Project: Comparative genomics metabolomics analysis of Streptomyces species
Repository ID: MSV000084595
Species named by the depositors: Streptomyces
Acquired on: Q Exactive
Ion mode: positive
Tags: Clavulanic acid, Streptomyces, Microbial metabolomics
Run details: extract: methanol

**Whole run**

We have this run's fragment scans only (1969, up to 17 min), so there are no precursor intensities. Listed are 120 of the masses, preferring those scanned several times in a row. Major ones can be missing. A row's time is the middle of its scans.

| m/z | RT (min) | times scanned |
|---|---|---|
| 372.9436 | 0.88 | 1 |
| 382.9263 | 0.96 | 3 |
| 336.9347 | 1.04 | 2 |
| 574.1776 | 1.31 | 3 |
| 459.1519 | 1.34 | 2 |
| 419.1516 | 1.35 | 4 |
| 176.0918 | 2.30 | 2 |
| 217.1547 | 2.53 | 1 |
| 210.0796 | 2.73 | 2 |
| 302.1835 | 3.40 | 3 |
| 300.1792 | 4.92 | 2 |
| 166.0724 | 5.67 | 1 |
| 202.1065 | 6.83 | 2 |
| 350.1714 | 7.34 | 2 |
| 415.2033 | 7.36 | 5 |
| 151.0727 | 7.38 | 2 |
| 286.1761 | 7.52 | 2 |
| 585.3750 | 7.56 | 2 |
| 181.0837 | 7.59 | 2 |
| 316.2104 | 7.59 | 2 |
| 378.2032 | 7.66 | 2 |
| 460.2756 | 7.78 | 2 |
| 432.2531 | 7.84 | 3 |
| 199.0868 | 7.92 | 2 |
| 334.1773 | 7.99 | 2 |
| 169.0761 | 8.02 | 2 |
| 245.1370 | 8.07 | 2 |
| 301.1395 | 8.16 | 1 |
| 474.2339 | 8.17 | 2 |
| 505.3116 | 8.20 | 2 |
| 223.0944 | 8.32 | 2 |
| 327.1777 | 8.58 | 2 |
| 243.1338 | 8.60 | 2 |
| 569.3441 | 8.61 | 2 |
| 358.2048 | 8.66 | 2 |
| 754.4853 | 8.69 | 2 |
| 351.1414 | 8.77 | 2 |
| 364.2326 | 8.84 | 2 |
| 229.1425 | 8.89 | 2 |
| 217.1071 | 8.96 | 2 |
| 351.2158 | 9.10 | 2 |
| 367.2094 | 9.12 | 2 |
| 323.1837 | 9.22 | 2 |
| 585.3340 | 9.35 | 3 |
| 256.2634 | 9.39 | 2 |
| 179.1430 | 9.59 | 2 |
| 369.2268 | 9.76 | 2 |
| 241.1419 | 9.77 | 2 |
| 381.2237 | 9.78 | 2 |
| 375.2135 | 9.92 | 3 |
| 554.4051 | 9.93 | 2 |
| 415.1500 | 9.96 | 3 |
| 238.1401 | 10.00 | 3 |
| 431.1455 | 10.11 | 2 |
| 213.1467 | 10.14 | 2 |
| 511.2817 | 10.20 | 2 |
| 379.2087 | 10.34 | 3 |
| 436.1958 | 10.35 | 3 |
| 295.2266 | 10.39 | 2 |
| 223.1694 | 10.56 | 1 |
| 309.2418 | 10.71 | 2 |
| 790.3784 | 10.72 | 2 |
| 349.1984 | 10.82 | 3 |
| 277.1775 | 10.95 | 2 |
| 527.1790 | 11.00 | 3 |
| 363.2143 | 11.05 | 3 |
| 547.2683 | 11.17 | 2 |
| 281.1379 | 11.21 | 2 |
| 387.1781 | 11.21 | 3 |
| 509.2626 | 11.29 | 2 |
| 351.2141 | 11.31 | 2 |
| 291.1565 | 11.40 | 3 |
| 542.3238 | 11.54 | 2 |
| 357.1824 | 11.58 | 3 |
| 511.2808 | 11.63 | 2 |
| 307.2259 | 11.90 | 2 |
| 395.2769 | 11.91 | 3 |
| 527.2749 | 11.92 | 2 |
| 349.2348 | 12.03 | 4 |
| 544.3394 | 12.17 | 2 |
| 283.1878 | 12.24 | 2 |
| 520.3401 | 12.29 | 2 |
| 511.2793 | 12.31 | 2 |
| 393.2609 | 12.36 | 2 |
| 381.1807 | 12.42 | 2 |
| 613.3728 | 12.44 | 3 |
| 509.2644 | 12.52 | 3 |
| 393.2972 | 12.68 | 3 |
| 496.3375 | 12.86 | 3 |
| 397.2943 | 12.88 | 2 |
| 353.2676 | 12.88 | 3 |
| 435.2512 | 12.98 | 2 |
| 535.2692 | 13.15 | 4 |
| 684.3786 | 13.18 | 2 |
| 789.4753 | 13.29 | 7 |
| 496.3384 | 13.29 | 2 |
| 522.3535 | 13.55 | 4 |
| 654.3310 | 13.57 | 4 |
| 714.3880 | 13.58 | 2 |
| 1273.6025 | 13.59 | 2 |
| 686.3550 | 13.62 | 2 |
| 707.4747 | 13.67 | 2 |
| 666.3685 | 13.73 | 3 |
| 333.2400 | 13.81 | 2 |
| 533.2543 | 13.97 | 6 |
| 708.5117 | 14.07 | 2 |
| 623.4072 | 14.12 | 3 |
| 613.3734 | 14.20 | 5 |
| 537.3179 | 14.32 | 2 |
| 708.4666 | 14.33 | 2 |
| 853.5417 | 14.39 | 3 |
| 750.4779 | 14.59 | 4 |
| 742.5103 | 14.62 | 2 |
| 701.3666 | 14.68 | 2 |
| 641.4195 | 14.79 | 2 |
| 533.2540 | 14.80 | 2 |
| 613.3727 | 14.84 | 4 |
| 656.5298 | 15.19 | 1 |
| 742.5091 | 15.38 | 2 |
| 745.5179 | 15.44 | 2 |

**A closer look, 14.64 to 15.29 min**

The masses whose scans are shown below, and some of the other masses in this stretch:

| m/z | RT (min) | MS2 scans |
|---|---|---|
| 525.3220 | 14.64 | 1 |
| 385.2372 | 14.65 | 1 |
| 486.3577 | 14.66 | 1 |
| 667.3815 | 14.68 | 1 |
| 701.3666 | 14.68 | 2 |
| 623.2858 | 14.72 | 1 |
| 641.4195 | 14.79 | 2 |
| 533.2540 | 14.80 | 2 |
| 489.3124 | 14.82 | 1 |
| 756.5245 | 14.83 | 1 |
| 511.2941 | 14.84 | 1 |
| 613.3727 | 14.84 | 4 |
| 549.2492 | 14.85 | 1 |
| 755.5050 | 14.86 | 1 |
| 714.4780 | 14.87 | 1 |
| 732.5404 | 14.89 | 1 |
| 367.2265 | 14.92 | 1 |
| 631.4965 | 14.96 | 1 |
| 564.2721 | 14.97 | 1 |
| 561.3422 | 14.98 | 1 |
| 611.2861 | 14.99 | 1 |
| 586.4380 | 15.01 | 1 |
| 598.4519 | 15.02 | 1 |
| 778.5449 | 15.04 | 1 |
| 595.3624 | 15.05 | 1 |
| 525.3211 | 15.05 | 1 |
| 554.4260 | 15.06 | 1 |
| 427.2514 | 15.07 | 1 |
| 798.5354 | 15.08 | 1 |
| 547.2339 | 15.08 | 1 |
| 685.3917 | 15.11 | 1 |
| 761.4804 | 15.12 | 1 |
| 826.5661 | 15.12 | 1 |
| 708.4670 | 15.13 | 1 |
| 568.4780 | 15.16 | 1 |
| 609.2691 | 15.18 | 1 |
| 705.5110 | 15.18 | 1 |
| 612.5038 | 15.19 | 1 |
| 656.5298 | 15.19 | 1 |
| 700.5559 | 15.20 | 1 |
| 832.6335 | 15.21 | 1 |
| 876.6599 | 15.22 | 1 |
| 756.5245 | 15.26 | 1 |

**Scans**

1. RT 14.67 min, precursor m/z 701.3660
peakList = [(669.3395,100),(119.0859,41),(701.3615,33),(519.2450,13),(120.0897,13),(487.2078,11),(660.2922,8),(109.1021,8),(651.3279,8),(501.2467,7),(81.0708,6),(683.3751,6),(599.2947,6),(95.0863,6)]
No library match. Ranked ion formulas (unconfirmed): C44H47F2N4O2+, score 0.51. Top candidate: [M+H]+ of C44H46F2N4O2. If C44H47F2N4O2+: assigned product ions: 669.3395 C43H43F2N4O+, 487.2078 C34H28FO2+, 119.0859 C9H11+, 109.1021 C8H13+, 95.0863 C7H11+, 81.0708 C6H9+.

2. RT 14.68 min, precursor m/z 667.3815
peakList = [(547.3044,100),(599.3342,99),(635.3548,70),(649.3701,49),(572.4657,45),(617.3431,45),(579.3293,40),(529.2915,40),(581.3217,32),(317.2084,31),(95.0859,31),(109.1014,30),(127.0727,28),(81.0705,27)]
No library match. Formula: undetermined. Small ions: 109.1014 C8H13+, 95.0859 C7H11+, 81.0705 C6H9+.

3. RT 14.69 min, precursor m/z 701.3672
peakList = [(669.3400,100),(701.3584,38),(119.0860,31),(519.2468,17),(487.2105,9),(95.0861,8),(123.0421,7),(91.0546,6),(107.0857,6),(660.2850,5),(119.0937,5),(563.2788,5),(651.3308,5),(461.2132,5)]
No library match. Formula: undetermined. Small ions: 119.0860 C9H11+, 107.0857 C8H11+, 95.0861 C7H11+, 91.0546 C7H7+.

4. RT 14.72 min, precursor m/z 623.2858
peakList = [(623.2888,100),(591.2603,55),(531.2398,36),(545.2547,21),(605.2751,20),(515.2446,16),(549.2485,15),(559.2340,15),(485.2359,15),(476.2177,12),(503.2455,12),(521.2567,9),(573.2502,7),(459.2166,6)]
C36H39N4O6+; most likely C36H38N4O6 as [M+H]+. No structure assigned. Class: Tetrapyrroles and derivatives.
Fragment ions:
  459.2166 C29H31O5+
  476.2177 C27H30N3O5+
  521.2567 C32H33N4O3+
  531.2398 C33H31N4O3+ loss of C3H8O3
  545.2547 C34H33N4O3+ loss of C2H6O3
  559.2340 C34H31N4O4+
  573.2502 C35H33N4O4+
  591.2603 C35H35N4O5+ loss of CH4O
  623.2888 C36H39N4O6+ (precursor)

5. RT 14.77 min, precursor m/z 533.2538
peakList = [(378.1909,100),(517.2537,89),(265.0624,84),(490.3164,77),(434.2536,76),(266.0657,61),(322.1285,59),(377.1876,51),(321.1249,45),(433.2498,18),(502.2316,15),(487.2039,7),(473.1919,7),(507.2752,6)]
Tentative composition C33H33N4O3+. A better scan would help confirm this.

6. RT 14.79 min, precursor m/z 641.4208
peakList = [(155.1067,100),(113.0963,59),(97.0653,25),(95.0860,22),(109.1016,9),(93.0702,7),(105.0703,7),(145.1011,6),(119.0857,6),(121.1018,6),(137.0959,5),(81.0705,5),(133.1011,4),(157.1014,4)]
Tentative composition C42H57O5+.
Fragment ions:
  81.0705 C6H9+
  93.0702 C7H9+
  95.0860 C7H11+
  97.0653 C6H9O+
  105.0703 C8H9+
  109.1016 C8H13+
  113.0963 C7H13O+
  119.0857 C9H11+
  121.1018 C9H13+
  133.1011 C10H13+
  137.0959 C9H13O+
  145.1011 C11H13+
  155.1067 C9H15O2+
  157.1014 C12H13+
Structure candidates for C42H56O5 [M+H]+, most likely first:
  Crassostreaxanthin A acetate, CC(=O)CC1CC(C)C(C)(CC(=O)C(C)=CC=CC(C)=CC=CC=C(C)C=CC=C(C)C#CC2=C(C)CC(OC(C)=O)CC2(C)C)O1 (63%)
  other (37%)

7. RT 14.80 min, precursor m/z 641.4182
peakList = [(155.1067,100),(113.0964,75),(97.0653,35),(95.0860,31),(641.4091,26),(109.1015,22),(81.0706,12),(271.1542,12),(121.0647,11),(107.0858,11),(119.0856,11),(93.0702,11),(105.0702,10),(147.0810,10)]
Tentative composition C42H57O5+.
Fragment ions:
  81.0706 C6H9+
  93.0702 C7H9+
  95.0860 C7H11+
  97.0653 C6H9O+
  105.0702 C8H9+
  107.0858 C8H11+
  109.1015 C8H13+
  113.0964 C7H13O+
  119.0856 C9H11+
  121.0647 C8H9O+
  147.0810 C10H11O+
  155.1067 C9H15O2+
  271.1542 C14H23O5+
Structure candidates for C42H56O5 [M+H]+, most likely first:
  Crassostreaxanthin A acetate, CC(=O)CC1CC(C)C(C)(CC(=O)C(C)=CC=CC(C)=CC=CC=C(C)C=CC=C(C)C#CC2=C(C)CC(OC(C)=O)CC2(C)C)O1 (60%)
  other (40%)

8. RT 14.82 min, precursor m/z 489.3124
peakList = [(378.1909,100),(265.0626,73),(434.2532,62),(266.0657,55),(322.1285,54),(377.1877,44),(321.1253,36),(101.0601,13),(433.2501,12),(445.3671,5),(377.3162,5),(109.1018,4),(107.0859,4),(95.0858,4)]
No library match. Formula: undetermined. Mass differences fit C4H8 to 433.2501. Small ions: 101.0601 C5H9O2+.

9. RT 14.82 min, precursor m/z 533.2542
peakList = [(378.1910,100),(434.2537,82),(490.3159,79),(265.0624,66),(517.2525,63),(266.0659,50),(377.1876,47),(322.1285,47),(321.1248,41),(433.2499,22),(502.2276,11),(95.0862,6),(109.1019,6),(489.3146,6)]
Tentative composition C33H33N4O3+. A better scan would help confirm this.

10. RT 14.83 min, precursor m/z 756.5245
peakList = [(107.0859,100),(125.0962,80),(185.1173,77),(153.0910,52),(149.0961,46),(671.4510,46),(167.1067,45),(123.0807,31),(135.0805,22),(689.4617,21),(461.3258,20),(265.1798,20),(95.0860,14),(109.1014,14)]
C41H74NO11+; most likely C41H70O11 as [M+NH4]+. No structure assigned.
Fragment ions:
  95.0860 C7H11+
  107.0859 C8H11+
  109.1014 C8H13+
  123.0807 C8H11O+
  125.0962 C8H13O+
  135.0805 C9H11O+
  149.0961 C10H13O+
  153.0910 C9H13O2+
  167.1067 C10H15O2+
  185.1173 C10H17O3+
  265.1798 C16H25O3+
  461.3258 C28H45O5+
  671.4510 C40H63O8+
  689.4617 C40H65O9+
Structure candidates for C41H70O11 [M+NH4]+, most likely first:
  COC1CC(CC2CCC(C)C(C(C)C(=O)O)O2)OC2(OC(C)(C3CCC(C)(C4OC(C5OC(CO)(OC)C(C)CC5C)CC4C)O3)CC2C)C1C (8%)
  COCC1(O)OC(C2CC(C)C(C3(C)CCC(C4(C)CC(C)C5(OC(CC6CCC(C)C(C(C)C(=O)O)O6)CC(OC)C5C)O4)O3)O2)C(C)CC1C (4%)
  COC(=O)C(C)C1OC(CC2CC(OC)C(C)C3(O2)OC(C)(C2CCC(C)(C4OC(C5OC(O)(CO)C(C)CC5C)CC4C)O2)CC3C)CCC1C (in silico) (4%)
  COC1CC(CC(O)CCC(C)C=C(C)C(=O)O)OC2(OC(C)(C3CCC(C)(C4OC(C5OC(OC)(OC)C(C)CC5C)CC4C)O3)CC2C)C1C (4%)
  other (80%)

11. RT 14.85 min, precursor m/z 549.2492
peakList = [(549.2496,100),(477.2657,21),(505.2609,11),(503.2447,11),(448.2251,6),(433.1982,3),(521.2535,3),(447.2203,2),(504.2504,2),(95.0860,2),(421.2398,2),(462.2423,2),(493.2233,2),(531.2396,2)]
C33H33N4O4+; most likely C33H32N4O4 as [M+H]+. No structure assigned. Class: Tetrapyrroles and derivatives.
Fragment ions:
  95.0860 C7H11+
  421.2398 C28H29N4+
  477.2657 C31H33N4O+ loss of C2O3
  493.2233 C30H29N4O3+ loss of C3H4O
  503.2447 C32H31N4O2+ loss of CH2O2
  505.2609 C32H33N4O2+ loss of CO2
  531.2396 C33H31N4O3+ loss of H2O
  549.2496 C33H33N4O4+ (precursor)
Structure candidates for C33H32N4O4 [M+H]+, most likely first:
  C=Cc1c(C)c2cc3nc4c5c6nc(cc7[nH]c(cc1[nH]2)c(C)c7CC)C(C)=C6C(=O)OC5(O)C(=O)CCC4C3C (21%)
  C=Cc1c(C)c2cc3nc(c4c5[nH]c(cc6nc(cc1[nH]2)C(C)=C6CC)c(C)c5C(=O)OC4=O)C(CCC=O)C3C (in silico) (8%)
  C=Cc1c(C)c2cc3[nH]c(cc4nc(cc5nc(cc1[nH]2)C(C)=C5CC(=O)O)C(CCC(=O)O)=C4C)c(C)c3C=C (3%)
  other (68%)

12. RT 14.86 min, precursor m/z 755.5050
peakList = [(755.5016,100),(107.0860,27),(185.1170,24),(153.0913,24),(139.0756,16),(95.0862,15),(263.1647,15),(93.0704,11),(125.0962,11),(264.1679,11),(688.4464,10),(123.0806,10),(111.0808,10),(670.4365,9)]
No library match. Ranked ion formulas (unconfirmed): C40H71N2O11+, score 0.29. Small ions: 139.0756 C8H11O2+, 125.0962 C8H13O+, 123.0806 C8H11O+, 111.0808 C7H11O+, 107.0860 C8H11+, 95.0862 C7H11+, 93.0704 C7H9+.

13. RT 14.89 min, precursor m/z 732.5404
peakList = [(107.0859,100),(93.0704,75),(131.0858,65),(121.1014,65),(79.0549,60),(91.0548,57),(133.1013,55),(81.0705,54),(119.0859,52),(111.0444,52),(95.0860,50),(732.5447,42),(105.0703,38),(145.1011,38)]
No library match. Ranked ion formulas (unconfirmed): C43H74NO8+, score 0.88. Top candidate: [M+H]+ of C43H73NO8. If C43H74NO8+: assigned ions: 145.1011 C11H13+, 133.1013 C10H13+, 131.0858 C10H11+, 121.1014 C9H13+, 119.0859 C9H11+, 111.0444 C6H7O2+, 107.0859 C8H11+, 105.0703 C8H9+, 95.0860 C7H11+, 93.0704 C7H9+, 91.0548 C7H7+, 81.0705 C6H9+, 79.0549 C6H7+.

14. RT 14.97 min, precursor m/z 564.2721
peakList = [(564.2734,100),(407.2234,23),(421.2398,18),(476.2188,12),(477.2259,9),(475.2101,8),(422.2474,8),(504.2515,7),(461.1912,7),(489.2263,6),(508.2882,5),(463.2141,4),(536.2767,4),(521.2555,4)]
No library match. Formula: undetermined. Mass differences fit C2H4O2 to 504.2515.

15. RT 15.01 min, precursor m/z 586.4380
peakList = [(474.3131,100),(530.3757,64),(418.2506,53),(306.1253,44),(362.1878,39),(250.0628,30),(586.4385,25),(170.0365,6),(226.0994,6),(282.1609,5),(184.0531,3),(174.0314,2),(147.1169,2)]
C36H61NO3P+; most likely C36H60NO3P as [M+H]+. No structure assigned. Class: Benzene and substituted derivatives.
Fragment ions:
  250.0628 C12H13NO3P+
  306.1253 C16H21NO3P+
  362.1878 C20H29NO3P+
  418.2506 C24H37NO3P+
  474.3131 C28H45NO3P+
  530.3757 C32H53NO3P+ loss of C4H8
  586.4385 C36H61NO3P+ (precursor)
Structure candidates for C36H60NO3P [M+H]+, most likely first:
  CCCCN(CCCC)P(=O)(Oc1ccc(C(C)(C)C)cc1C(C)(C)C)Oc1ccc(C(C)(C)C)cc1C(C)(C)C (in silico) (11%)
  CC(C)(C)c1cc(C(C)(C)C)c(OP(N)(=O)Oc2c(C(C)(C)C)cc(C(C)(C)C)cc2C(C)(C)C)c(C(C)(C)C)c1 (in silico) (3%)
  other (86%)

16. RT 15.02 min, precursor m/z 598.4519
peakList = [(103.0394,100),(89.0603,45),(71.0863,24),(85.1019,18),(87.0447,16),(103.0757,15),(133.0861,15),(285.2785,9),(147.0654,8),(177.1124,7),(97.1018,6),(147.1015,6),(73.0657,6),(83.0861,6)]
[M+NH4]+ of C30H60O10; a weak lead is CCCCCCCCCCCCCCOCCOCCOCCOCCOCCOCCOCCOCC(=O)O or something close to it.
Fragment ions:
  71.0863 C5H11+
  73.0657 C4H9O+
  83.0861 C6H11+
  85.1019 C6H13+
  87.0447 C4H7O2+
  89.0603 C4H9O2+
  97.1018 C7H13+
  103.0394 C4H7O3+
  103.0757 C5H11O2+
  133.0861 C6H13O3+
  147.0654 C6H11O4+
  147.1015 C7H15O3+
  177.1124 C8H17O4+
  285.2785 C18H37O2+

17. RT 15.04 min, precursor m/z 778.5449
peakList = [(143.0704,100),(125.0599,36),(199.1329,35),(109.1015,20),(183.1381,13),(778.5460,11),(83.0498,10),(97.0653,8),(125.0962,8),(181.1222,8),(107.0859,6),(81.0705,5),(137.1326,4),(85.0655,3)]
Tentative composition C44H76NO10+.
Fragment ions:
  81.0705 C6H9+
  83.0498 C5H7O+
  97.0653 C6H9O+
  107.0859 C8H11+
  109.1015 C8H13+
  125.0599 C7H9O2+
  125.0962 C8H13O+
  143.0704 C7H11O3+
  181.1222 C11H17O2+
  183.1381 C11H19O2+
  199.1329 C11H19O3+
  778.5460 C44H76NO10+ (precursor)

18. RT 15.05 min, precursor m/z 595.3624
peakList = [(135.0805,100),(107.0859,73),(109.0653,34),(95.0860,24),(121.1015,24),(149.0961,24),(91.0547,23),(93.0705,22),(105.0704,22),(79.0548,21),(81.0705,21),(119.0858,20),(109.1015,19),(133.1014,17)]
Tentative composition C34H52NaO7+. This ion alone may not settle the call.
Fragment ions:
  79.0548 C6H7+
  81.0705 C6H9+
  91.0547 C7H7+
  93.0705 C7H9+
  95.0860 C7H11+
  105.0704 C8H9+
  107.0859 C8H11+
  109.0653 C7H9O+
  109.1015 C8H13+
  119.0858 C9H11+
  121.1015 C9H13+
  133.1014 C10H13+
  135.0805 C9H11O+
  149.0961 C10H13O+

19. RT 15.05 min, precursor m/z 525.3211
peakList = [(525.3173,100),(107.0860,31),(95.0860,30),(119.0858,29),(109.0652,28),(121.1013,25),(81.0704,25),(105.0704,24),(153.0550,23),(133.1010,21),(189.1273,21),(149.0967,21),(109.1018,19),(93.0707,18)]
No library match. Ranked ion formulas (unconfirmed): C32H45O6+, score 0.89. If C32H45O6+: fragments: 189.1273 C13H17O+, 153.0550 C8H9O3+, 149.0967 C10H13O+, 133.1010 C10H13+, 121.1013 C9H13+, 119.0858 C9H11+, 109.1018 C8H13+, 109.0652 C7H9O+, 107.0860 C8H11+, 105.0704 C8H9+, 95.0860 C7H11+, 93.0707 C7H9+, 81.0704 C6H9+.

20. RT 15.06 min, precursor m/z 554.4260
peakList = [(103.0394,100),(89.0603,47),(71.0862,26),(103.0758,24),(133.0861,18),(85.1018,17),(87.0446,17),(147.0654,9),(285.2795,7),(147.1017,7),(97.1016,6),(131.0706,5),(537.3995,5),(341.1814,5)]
Likely CCCCCCCCCCCCCCOCCOCCOCCOCCOCCOCCOCC(=O)O or a close isomer (C28H56O9, [M+NH4]+).
Fragment ions:
  71.0862 C5H11+
  85.1018 C6H13+
  87.0446 C4H7O2+
  89.0603 C4H9O2+
  97.1016 C7H13+
  103.0394 C4H7O3+
  103.0758 C5H11O2+
  131.0706 C6H11O3+
  133.0861 C6H13O3+
  147.0654 C6H11O4+
  147.1017 C7H15O3+
  285.2795 C18H37O2+
  341.1814 C14H29O9+
  537.3995 C28H57O9+ loss of NH3

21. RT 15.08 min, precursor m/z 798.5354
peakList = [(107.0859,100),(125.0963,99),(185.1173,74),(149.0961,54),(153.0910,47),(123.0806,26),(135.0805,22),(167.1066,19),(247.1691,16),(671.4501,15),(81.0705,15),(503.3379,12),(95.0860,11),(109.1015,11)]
[M+NH4]+ of C43H72O12; a weak lead is COC(=O)C(C)C1OC(CC2CC(OC)C(C)C3(O2)OC(C)(C2CCC(C)(C4OC(C5OC(O)(COC(C)=O)C(C)CC5C)CC4C)O2)CC3C)CCC1C or something close to it.
Fragment ions:
  81.0705 C6H9+
  95.0860 C7H11+
  107.0859 C8H11+
  109.1015 C8H13+
  123.0806 C8H11O+
  125.0963 C8H13O+
  135.0805 C9H11O+
  149.0961 C10H13O+
  153.0910 C9H13O2+
  167.1066 C10H15O2+
  185.1173 C10H17O3+
  247.1691 C16H23O2+
  503.3379 C30H47O6+
Structure candidates for C43H72O12 [M+NH4]+, most likely first:
  COC(=O)C(C)C1OC(CC2CC(OC)C(C)C3(O2)OC(C)(C2CCC(C)(C4OC(C5OC(O)(COC(C)=O)C(C)CC5C)CC4C)O2)CC3C)CCC1C (27%)
  COC1CC(CC2CCC(C)C(C(C)C(=O)O)O2)OC2(OC(C)(C3CCC(C)(C4OC(C5OC(COC(C)=O)(OC)C(C)CC5C)CC4C)O3)CC2C)C1C (in silico) (3%)
  other (70%)

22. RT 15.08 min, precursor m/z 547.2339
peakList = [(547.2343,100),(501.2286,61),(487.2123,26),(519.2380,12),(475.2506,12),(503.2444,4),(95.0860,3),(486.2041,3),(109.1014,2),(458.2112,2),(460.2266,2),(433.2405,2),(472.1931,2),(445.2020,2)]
Tentative composition C33H31N4O4+.
Fragment ions:
  95.0860 C7H11+
  475.2506 C31H31N4O+ loss of C2O3
  487.2123 C31H27N4O2+ loss of C2H4O2
  501.2286 C32H29N4O2+ loss of CH2O2
  503.2444 C32H31N4O2+ loss of CO2
  547.2343 C33H31N4O4+ (precursor)
Structure candidates for C33H30N4O4 [M+H]+, most likely first:
  C=Cc1c(C)c2cc3nc(c4c5[nH]c(cc6nc(cc1[nH]2)C(C)=C6CC)c(C)c5C(=O)OC4=O)C(CCC=O)=C3C (in silico) (12%)
  other (88%)

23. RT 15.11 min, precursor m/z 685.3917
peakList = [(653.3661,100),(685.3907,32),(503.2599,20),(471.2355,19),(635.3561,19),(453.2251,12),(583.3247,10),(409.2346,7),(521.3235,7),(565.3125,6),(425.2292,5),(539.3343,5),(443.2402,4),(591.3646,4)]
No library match. Formula: undetermined. Mass differences fit CH4O to 653.3661.

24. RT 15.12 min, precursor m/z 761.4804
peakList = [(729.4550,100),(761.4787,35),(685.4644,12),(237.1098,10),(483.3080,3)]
[M+Na]+ of C41H70O11; a weak lead is COC1CC(CC2CCC(C)C(C(C)C(=O)O)O2)OC2(OC(C)(C3CCC(C)(C4OC(C5OC(CO)(OC)C(C)CC5C)CC4C)O3)CC2C)C1C or something close to it.
Fragment ions:
  237.1098 C11H18NaO4+
  685.4644 C39H66NaO8+ loss of C2H4O3
  729.4550 C40H66NaO10+ loss of CH4O
  761.4787 C41H70NaO11+ (precursor)
Structure candidates for C41H70O11 [M+Na]+, most likely first:
  COC1CC(CC2CCC(C)C(C(C)C(=O)O)O2)OC2(OC(C)(C3CCC(C)(C4OC(C5OC(CO)(OC)C(C)CC5C)CC4C)O3)CC2C)C1C (9%)
  COC1CC(CC2CCC(C)C(C(C)C(=O)O)O2)OC2(OC(C)(C3CCC(C)(C4OC(C5OC(OC)(OC)C(C)CC5C)CC4C)O3)CC2C)C1C (in silico) (4%)
  other (87%)

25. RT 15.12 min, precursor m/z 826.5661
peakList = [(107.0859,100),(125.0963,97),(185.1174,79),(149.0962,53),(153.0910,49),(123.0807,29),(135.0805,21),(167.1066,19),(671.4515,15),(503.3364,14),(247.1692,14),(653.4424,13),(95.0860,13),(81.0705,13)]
[M+NH4]+ of C45H76O12; a weak lead is COC1CC(CC2CCC(C)C(C(C)C(=O)O)O2)OC2(OC(C)(C3CCC(C)(C4OC(C5OC(COC(=O)C(C)C)(OC)C(C)CC5C)CC4C)O3)CC2C)C1C or something close to it.
Fragment ions:
  81.0705 C6H9+
  95.0860 C7H11+
  107.0859 C8H11+
  123.0807 C8H11O+
  125.0963 C8H13O+
  135.0805 C9H11O+
  149.0962 C10H13O+
  153.0910 C9H13O2+
  167.1066 C10H15O2+
  185.1174 C10H17O3+
  247.1692 C16H23O2+
  503.3364 C30H47O6+
Structure candidates for C45H76O12 [M+NH4]+, most likely first:
  COC1CC(CC2CCC(C)C(C(C)C(=O)O)O2)OC2(OC(C)(C3CCC(C)(C4OC(C5OC(COC(=O)C(C)C)(OC)C(C)CC5C)CC4C)O3)CC2C)C1C (18%)
  COC(=O)C(C)C1OC(CC2CC(OC)C(C)C3(O2)OC(C)(C2CCC(C)(C4OC(C5OC(O)(COC(=O)C(C)C)C(C)CC5C)CC4C)O2)CC3C)CCC1C (in silico) (3%)
  other (79%)

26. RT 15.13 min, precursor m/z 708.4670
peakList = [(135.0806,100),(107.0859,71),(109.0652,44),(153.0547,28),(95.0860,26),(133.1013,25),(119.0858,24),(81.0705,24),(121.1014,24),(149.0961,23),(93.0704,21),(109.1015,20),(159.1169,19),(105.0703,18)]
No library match. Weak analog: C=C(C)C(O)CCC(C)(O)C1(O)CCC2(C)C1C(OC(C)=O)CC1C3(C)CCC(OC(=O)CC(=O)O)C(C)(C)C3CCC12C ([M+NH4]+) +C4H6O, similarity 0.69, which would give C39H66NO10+. Ranked ion formulas (unconfirmed): C39H66NO10+, score 0.41. Small ions: 159.1169 C12H15+, 153.0547 C8H9O3+, 149.0961 C10H13O+, 135.0806 C9H11O+, 133.1013 C10H13+, 121.1014 C9H13+, 119.0858 C9H11+, 109.1015 C8H13+, 109.0652 C7H9O+, 107.0859 C8H11+, 105.0703 C8H9+, 95.0860 C7H11+, 93.0704 C7H9+, 81.0705 C6H9+.

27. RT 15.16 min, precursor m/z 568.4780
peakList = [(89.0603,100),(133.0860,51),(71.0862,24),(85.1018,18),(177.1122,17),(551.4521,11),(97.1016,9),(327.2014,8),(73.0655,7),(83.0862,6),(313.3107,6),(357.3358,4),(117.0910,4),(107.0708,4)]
[M+NH4]+ of C30H62O8; a weak lead is CCCCCCCCCCCCCCCCOCCOCCOCCOCCOCCOCCOCCO or something close to it.
Fragment ions:
  71.0862 C5H11+
  73.0655 C4H9O+
  83.0862 C6H11+
  85.1018 C6H13+
  97.1016 C7H13+
  327.2014 C14H31O8+
  551.4521 C30H63O8+ loss of NH3

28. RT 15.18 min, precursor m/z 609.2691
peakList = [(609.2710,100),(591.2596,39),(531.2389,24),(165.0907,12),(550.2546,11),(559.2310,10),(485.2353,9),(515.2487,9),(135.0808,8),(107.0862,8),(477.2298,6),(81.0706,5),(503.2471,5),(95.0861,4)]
Tentative composition C34H41O10+. Class: Benzopyrans.
Fragment ions:
  81.0706 C6H9+
  95.0861 C7H11+
  107.0862 C8H11+
  135.0808 C9H11O+
  165.0907 C10H13O2+
  531.2389 C32H35O7+ loss of C2H6O3
  591.2596 C34H39O9+ loss of H2O
  609.2710 C34H41O10+ (precursor)
Structure candidates for C34H40O10 [M+H]+, most likely first:
  Scortechinone R, C=C(C)C(O)Cc1c(O)c2c(c3c1OC(C)C3(C)C)OC13C(=CC4(OC)CC1C(C)(C)OC3(CC=C(C)C(=O)O)C4=O)C2=O (38%)
  other (62%)

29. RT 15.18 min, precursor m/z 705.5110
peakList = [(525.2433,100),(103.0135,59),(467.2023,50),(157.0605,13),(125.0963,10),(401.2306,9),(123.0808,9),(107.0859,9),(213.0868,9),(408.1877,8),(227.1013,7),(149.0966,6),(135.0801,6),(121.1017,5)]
The ion is C36H74NaO11+. This ion alone may not settle the call. Much of the strong signal is not assigned to this ion.

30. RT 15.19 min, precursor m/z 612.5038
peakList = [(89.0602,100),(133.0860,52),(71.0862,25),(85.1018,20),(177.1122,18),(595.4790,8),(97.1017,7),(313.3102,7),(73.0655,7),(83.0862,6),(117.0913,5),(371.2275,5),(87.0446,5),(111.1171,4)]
[M+NH4]+ of C32H66O9; a weak lead is CCCCCCCCCCCCCCCCOCCOCCOCCOCCOCCOCCOCCOCCO or something close to it. Class: Organooxygen compounds.
Fragment ions:
  71.0862 C5H11+
  73.0655 C4H9O+
  83.0862 C6H11+
  85.1018 C6H13+
  87.0446 C4H7O2+
  97.1017 C7H13+
  111.1171 C8H15+
  117.0913 C6H13O2+
  313.3102 C20H41O2+
  371.2275 C16H35O9+
  595.4790 C32H67O9+ loss of NH3

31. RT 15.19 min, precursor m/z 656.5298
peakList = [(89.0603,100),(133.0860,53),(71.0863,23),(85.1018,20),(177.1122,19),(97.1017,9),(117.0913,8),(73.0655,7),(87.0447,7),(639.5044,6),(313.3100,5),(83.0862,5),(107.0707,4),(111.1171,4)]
[M+NH4]+ of C34H70O10; a weak lead is CCCCCCCCCCCCCCCCOCCOCCOCCOCCOCCOCCOCCOCCOCCO or something close to it. Class: Organooxygen compounds.
Fragment ions:
  71.0863 C5H11+
  73.0655 C4H9O+
  83.0862 C6H11+
  85.1018 C6H13+
  87.0447 C4H7O2+
  97.1017 C7H13+
  107.0707 C4H11O3+
  117.0913 C6H13O2+
  313.3100 C20H41O2+
  639.5044 C34H71O10+ loss of NH3

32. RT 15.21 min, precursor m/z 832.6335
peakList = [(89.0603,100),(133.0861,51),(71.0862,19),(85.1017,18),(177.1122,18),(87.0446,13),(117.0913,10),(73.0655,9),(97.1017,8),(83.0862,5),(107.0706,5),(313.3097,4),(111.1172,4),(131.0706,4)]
[M+NH4]+ of C42H86O14; a weak lead is CCCCCCCCCCCCCCCCOCCOCCOCCOCCOCCOCCOCCOCCOCCOCCOCCOCCOCCO or something close to it.
Fragment ions:
  71.0862 C5H11+
  73.0655 C4H9O+
  83.0862 C6H11+
  85.1017 C6H13+
  87.0446 C4H7O2+
  89.0603 C4H9O2+
  97.1017 C7H13+
  107.0706 C4H11O3+
  117.0913 C6H13O2+
  133.0861 C6H13O3+
  177.1122 C8H17O4+

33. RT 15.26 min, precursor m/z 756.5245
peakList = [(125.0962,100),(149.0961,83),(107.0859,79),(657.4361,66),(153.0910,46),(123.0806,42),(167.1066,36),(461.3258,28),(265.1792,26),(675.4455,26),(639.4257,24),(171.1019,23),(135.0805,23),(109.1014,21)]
[M+NH4]+ of C41H70O11; a weak lead is COCC1(O)OC(C2CC(C)C(C3(C)CCC(C4(C)CC(C)C5(OC(CC6CCC(C)C(C(C)C(=O)O)O6)CC(OC)C5C)O4)O3)O2)C(C)CC1C or something close to it.
Fragment ions:
  107.0859 C8H11+
  109.1014 C8H13+
  123.0806 C8H11O+
  125.0962 C8H13O+
  135.0805 C9H11O+
  149.0961 C10H13O+
  153.0910 C9H13O2+
  167.1066 C10H15O2+
  171.1019 C9H15O3+
  461.3258 C28H45O5+
  639.4257 C39H59O7+
  657.4361 C39H61O8+

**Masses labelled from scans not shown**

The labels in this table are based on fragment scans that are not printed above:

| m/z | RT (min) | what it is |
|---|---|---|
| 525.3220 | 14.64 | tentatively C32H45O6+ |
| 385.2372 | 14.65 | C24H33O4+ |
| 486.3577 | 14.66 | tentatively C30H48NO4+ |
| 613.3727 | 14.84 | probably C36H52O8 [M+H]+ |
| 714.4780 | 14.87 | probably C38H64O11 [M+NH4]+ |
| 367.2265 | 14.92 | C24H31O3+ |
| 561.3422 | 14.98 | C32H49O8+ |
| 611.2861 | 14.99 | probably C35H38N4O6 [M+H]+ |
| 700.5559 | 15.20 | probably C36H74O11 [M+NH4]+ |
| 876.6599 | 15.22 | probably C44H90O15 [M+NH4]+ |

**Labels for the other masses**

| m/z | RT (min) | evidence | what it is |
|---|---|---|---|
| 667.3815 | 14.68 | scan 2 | unknown |
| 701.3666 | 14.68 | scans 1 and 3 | unknown |
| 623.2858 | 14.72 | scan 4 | probably C36H38N4O6 [M+H]+ |
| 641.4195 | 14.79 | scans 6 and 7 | tentatively C42H57O5+ |
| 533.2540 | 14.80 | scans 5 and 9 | tentatively C33H33N4O3+ |
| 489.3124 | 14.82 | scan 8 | unknown |
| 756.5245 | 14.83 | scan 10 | probably C41H70O11 [M+NH4]+ |
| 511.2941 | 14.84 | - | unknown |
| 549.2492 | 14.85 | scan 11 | probably C33H32N4O4 [M+H]+ |
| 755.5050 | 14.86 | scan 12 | unknown |
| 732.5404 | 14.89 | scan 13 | unknown |
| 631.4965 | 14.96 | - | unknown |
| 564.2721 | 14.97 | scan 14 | unknown |
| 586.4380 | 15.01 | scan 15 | probably C36H60NO3P [M+H]+ |
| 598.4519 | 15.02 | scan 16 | tentatively CCCCCCCCCCCCCCOCCOCCOCCOCCOCCOCCOCCOCC(=O)O or an isomer, C30H60O10 [M+NH4]+, usually a lab contaminant |
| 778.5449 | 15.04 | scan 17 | tentatively C44H76NO10+ |
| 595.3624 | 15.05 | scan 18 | tentatively C34H52NaO7+ |
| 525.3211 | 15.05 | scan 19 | unknown |
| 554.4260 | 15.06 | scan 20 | likely CCCCCCCCCCCCCCOCCOCCOCCOCCOCCOCCOCC(=O)O or an isomer, C28H56O9 [M+NH4]+, usually a lab contaminant |
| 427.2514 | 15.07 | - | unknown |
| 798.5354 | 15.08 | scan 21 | tentatively COC(=O)C(C)C1OC(CC2CC(OC)C(C)C3(O2)OC(C)(C2CCC(C)(C4OC(C5OC(O)(COC(C)=O)C(C)CC5C)CC4C)O2)CC3C)CCC1C or an isomer, C43H72O12 [M+NH4]+ |
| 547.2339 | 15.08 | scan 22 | tentatively C33H31N4O4+ |
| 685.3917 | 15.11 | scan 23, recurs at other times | unknown (perhaps background, or a peak's tail) |
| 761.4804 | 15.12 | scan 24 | tentatively COC1CC(CC2CCC(C)C(C(C)C(=O)O)O2)OC2(OC(C)(C3CCC(C)(C4OC(C5OC(CO)(OC)C(C)CC5C)CC4C)O3)CC2C)C1C or an isomer, C41H70O11 [M+Na]+ |
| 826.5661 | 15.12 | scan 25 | tentatively COC1CC(CC2CCC(C)C(C(C)C(=O)O)O2)OC2(OC(C)(C3CCC(C)(C4OC(C5OC(COC(=O)C(C)C)(OC)C(C)CC5C)CC4C)O3)CC2C)C1C or an isomer, C45H76O12 [M+NH4]+ |
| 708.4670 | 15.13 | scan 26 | unknown |
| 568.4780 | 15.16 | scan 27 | tentatively CCCCCCCCCCCCCCCCOCCOCCOCCOCCOCCOCCOCCO or an isomer, C30H62O8 [M+NH4]+, usually a lab contaminant |
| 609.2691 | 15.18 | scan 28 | tentatively C34H41O10+ |
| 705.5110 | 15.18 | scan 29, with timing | probably [M+Na]+ of the molecule that gives 700.5559 (C36H74O11) |
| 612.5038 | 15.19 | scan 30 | tentatively CCCCCCCCCCCCCCCCOCCOCCOCCOCCOCCOCCOCCOCCO or an isomer, C32H66O9 [M+NH4]+, usually a lab contaminant |
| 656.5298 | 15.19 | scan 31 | tentatively CCCCCCCCCCCCCCCCOCCOCCOCCOCCOCCOCCOCCOCCOCCO or an isomer, C34H70O10 [M+NH4]+, usually a lab contaminant |
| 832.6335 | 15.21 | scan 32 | tentatively CCCCCCCCCCCCCCCCOCCOCCOCCOCCOCCOCCOCCOCCOCCOCCOCCOCCOCCO or an isomer, C42H86O14 [M+NH4]+, usually a lab contaminant |
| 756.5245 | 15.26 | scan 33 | tentatively COCC1(O)OC(C2CC(C)C(C3(C)CCC(C4(C)CC(C)C5(OC(CC6CCC(C)C(C(C)C(=O)O)O6)CC(OC)C5C)O4)O3)O2)C(C)CC1C or an isomer, C41H70O11 [M+NH4]+ |

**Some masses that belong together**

- At 15.20 min, 2 masses probably come from one molecule, C36H74O11: 700.5559 [M+NH4]+ and 705.5110 [M+Na]+.